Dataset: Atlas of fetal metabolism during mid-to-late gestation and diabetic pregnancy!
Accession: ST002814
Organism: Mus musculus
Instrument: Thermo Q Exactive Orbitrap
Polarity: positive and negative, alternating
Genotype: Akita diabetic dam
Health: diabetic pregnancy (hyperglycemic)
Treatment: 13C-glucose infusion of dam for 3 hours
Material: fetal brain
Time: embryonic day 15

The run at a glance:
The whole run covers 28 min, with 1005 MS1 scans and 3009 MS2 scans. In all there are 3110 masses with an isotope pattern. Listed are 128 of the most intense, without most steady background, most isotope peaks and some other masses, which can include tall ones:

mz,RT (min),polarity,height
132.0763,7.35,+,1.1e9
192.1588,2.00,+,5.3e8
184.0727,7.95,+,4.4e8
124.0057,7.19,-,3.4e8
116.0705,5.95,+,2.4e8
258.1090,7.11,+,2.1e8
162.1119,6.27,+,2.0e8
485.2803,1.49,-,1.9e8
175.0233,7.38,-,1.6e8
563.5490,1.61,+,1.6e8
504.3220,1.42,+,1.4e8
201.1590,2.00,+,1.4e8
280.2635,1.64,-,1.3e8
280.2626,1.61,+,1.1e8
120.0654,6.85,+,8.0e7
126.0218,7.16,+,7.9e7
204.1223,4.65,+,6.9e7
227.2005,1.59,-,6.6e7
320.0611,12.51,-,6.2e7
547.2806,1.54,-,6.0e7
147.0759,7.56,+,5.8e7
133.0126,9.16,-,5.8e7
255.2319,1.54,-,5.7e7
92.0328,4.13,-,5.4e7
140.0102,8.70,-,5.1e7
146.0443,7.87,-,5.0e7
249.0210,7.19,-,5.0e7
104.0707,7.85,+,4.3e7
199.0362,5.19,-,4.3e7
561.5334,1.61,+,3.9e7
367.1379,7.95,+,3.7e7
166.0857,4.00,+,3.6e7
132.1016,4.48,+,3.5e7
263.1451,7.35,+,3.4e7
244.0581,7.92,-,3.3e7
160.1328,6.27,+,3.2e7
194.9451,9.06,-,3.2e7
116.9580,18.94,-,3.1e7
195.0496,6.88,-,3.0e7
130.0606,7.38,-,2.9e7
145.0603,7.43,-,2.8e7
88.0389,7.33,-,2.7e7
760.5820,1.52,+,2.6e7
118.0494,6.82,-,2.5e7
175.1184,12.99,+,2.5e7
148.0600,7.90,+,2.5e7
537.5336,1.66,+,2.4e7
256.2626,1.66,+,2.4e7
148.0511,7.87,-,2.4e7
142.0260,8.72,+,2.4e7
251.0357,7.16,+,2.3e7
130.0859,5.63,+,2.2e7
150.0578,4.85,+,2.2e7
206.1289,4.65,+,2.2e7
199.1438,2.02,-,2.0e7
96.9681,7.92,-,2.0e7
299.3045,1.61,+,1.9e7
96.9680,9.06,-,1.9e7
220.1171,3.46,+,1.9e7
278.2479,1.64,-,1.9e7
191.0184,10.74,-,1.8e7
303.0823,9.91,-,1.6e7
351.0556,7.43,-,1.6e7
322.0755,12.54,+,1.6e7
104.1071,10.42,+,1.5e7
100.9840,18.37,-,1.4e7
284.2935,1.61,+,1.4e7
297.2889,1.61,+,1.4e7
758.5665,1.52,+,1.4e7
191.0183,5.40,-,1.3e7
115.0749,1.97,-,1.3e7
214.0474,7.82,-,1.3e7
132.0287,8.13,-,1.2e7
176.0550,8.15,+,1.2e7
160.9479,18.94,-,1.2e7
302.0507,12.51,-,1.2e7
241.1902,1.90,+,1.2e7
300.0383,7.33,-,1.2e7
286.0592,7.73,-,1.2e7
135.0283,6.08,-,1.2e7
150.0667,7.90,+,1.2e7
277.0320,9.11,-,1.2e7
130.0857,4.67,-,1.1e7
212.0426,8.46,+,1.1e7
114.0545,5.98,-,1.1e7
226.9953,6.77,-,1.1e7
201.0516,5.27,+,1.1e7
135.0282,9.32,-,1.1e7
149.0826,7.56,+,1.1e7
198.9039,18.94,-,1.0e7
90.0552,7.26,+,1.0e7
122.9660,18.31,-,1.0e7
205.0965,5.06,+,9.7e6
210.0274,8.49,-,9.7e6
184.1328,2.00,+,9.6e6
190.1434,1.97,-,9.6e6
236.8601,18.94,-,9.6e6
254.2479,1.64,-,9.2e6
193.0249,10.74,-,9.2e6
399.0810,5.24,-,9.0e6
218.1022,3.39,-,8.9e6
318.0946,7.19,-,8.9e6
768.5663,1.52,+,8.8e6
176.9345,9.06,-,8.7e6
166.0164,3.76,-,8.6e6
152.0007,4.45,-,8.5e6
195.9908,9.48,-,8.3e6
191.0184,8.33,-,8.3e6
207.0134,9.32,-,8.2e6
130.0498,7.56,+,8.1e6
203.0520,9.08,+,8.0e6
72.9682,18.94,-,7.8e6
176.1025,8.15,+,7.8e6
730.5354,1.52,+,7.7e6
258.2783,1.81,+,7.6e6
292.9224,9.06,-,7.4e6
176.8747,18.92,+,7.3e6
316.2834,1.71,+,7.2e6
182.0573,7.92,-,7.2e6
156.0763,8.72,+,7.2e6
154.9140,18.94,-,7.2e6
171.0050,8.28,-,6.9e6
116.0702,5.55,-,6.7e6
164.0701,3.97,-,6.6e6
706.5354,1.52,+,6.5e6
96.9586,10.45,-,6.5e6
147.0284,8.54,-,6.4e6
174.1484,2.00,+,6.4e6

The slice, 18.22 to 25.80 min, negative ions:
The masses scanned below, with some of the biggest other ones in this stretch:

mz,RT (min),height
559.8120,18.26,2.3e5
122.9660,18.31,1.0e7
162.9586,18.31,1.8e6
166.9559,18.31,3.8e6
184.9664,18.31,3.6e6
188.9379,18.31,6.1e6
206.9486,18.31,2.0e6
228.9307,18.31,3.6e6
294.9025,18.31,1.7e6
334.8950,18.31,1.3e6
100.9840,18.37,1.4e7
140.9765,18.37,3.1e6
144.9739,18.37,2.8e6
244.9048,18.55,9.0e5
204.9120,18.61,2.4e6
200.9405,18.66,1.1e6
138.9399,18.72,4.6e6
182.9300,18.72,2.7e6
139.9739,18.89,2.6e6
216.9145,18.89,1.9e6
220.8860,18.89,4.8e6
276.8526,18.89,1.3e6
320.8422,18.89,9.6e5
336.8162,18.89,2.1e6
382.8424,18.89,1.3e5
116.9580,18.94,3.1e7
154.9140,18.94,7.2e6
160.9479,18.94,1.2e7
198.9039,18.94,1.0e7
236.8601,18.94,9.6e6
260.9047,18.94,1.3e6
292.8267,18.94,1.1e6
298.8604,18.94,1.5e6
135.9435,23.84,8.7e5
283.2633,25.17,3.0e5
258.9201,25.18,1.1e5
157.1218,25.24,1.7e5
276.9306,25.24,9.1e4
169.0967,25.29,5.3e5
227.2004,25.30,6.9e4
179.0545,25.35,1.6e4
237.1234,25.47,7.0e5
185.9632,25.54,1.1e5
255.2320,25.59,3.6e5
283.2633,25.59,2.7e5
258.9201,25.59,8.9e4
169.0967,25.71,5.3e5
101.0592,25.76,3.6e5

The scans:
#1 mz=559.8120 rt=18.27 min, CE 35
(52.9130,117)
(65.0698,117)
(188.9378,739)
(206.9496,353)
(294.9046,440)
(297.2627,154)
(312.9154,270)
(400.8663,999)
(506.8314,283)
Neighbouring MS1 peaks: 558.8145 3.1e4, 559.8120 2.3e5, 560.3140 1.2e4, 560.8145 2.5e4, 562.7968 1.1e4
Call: Likely inorganic or metal-containing ion. Estimated probability 0.80.

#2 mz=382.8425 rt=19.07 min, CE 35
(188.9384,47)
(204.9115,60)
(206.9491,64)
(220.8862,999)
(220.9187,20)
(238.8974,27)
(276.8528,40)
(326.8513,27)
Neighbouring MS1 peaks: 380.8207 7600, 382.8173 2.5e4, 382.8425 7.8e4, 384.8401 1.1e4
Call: Likely inorganic or metal-containing ion. Estimated probability 0.80.

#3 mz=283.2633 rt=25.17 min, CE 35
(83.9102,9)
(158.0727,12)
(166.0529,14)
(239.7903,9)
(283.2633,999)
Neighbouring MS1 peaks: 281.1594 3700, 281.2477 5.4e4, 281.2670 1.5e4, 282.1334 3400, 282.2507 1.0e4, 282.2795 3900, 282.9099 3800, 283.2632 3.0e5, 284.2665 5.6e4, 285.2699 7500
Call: The ion is C18H35O2-.

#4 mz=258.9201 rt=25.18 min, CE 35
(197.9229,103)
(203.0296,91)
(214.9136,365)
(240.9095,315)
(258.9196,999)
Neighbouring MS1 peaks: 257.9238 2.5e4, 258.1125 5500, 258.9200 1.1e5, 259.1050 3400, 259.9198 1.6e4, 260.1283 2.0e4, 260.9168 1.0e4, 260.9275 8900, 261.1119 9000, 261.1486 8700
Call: Likely inorganic or metal-containing ion. Estimated probability 0.65.

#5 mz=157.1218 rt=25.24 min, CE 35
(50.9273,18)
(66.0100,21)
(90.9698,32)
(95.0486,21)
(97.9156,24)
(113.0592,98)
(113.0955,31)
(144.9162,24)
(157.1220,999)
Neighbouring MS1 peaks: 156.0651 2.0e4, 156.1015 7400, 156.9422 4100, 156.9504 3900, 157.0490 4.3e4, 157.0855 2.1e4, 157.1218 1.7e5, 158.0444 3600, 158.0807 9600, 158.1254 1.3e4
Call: Ion formula probably C9H17O2-. A better scan would help confirm this.

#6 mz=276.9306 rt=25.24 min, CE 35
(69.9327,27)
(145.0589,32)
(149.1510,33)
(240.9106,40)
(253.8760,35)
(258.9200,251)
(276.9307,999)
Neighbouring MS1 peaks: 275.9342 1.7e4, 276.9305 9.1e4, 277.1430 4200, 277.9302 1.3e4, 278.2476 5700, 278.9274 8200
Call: Likely inorganic or metal-containing ion. Estimated probability 0.65.

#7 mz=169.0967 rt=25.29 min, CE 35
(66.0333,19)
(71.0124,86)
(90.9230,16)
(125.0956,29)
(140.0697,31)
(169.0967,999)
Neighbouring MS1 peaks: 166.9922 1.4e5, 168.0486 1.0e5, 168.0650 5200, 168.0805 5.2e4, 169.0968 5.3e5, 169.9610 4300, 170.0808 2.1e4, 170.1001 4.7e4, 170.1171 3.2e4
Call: The ion is C8H13N2O2-. A better scan would help confirm this.

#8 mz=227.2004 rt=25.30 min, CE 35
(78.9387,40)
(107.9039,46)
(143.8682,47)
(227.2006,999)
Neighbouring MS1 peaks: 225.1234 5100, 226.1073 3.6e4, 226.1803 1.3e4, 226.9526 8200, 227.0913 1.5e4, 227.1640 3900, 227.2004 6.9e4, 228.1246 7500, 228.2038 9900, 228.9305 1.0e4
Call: Ion formula probably C14H27O2-.

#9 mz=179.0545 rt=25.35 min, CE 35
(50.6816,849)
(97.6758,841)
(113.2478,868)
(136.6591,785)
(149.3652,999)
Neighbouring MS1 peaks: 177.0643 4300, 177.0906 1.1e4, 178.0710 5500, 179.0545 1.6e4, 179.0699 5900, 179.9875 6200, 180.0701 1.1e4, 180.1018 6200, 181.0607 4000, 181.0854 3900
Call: Ion formula probably C6H11O6-. This ion alone may not settle the call. Much of the strong signal is not assigned to this ion.

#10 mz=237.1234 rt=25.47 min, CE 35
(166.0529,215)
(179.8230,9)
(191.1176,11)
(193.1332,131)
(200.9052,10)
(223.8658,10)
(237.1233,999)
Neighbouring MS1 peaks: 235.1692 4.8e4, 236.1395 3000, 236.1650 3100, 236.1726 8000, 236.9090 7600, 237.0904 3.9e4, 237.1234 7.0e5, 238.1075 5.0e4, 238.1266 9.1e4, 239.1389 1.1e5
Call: Ion formula probably C12H17N2O3-. A better scan would help confirm this.

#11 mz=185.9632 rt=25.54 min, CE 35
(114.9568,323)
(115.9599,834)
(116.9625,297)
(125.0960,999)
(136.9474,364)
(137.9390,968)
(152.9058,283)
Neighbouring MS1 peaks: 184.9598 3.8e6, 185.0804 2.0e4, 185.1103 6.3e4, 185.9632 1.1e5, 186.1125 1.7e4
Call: Likely inorganic or metal-containing ion. Estimated probability 0.80.

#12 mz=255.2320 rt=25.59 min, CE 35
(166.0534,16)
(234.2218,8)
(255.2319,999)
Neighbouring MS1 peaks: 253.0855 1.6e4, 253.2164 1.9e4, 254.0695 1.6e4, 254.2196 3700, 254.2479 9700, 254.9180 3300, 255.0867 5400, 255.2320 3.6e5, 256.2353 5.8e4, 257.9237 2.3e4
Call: Ion formula probably C16H31O2-. A better scan would help confirm this.

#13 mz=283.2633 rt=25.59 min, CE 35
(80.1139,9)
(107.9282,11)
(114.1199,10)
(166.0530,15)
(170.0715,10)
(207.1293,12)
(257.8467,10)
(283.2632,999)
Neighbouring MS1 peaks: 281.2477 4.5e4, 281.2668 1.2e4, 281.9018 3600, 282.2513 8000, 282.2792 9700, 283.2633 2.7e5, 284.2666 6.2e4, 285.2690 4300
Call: Ion formula probably C18H35O2-.

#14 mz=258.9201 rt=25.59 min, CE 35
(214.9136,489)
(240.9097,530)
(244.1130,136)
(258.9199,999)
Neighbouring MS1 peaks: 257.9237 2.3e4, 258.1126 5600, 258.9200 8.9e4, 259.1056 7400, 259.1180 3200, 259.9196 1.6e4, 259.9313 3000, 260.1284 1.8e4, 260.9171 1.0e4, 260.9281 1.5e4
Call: Likely inorganic or metal-containing ion. A better scan would help confirm this. Estimated probability 0.78.

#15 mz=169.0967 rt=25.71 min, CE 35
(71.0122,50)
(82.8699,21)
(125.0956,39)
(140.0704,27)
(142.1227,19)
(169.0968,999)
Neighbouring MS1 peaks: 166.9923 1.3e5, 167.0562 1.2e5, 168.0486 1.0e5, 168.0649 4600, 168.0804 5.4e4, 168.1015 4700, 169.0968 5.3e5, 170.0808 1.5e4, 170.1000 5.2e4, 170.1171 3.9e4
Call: The ion is C8H13N2O2-. A better scan would help confirm this.

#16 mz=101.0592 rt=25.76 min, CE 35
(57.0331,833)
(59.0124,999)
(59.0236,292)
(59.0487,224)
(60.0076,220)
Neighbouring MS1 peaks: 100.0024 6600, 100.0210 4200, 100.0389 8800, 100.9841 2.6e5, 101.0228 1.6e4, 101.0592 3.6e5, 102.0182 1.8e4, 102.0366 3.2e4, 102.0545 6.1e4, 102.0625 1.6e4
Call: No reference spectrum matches. Formula: undetermined. Mass differences fit C2H2O to 59.0487, C3H6 to 59.0124.

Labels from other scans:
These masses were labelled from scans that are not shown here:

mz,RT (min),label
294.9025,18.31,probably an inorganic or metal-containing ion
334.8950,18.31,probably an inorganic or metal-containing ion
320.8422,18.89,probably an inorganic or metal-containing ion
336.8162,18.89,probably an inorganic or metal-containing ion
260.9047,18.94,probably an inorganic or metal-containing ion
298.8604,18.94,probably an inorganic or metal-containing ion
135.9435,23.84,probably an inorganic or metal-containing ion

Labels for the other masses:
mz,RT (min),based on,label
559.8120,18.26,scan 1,probably an inorganic or metal-containing ion
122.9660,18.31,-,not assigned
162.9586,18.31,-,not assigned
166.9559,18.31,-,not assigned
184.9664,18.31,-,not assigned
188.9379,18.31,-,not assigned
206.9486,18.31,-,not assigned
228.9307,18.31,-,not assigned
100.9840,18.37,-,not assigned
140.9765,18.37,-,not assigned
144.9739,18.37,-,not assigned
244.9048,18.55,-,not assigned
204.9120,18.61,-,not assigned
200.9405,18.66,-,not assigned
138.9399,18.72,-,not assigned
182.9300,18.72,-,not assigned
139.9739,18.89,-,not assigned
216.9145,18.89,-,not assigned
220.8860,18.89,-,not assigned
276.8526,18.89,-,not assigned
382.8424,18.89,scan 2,probably an inorganic or metal-containing ion
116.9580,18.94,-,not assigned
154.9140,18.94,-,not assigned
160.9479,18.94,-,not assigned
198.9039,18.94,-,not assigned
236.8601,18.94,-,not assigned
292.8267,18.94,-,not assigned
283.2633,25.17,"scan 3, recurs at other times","probably C18H35O2- (perhaps background, or a peak's tail)"
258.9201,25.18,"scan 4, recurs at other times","probably an inorganic or metal-containing ion (perhaps background, or a peak's tail)"
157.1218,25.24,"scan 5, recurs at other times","tentatively C9H17O2- (perhaps background, or a peak's tail)"
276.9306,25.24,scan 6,probably an inorganic or metal-containing ion
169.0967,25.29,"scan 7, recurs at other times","probably C8H13N2O2- (perhaps background, or a peak's tail)"
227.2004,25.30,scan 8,tentatively C14H27O2-
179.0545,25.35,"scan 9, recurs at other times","tentatively C6H11O6- (the spectrum may be mixed) (perhaps background, or a peak's tail)"
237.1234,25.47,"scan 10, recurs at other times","tentatively C12H17N2O3- (perhaps background, or a peak's tail)"
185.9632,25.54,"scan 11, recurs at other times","probably an inorganic or metal-containing ion (perhaps background, or a peak's tail)"
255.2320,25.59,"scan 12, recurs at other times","tentatively C16H31O2- (perhaps background, or a peak's tail)"
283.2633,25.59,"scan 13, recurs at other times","tentatively C18H35O2- (perhaps background, or a peak's tail)"
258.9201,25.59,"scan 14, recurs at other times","probably an inorganic or metal-containing ion (perhaps background, or a peak's tail)"
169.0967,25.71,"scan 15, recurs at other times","probably C8H13N2O2- (perhaps background, or a peak's tail)"
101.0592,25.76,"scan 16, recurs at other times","not assigned (perhaps background, or a peak's tail)"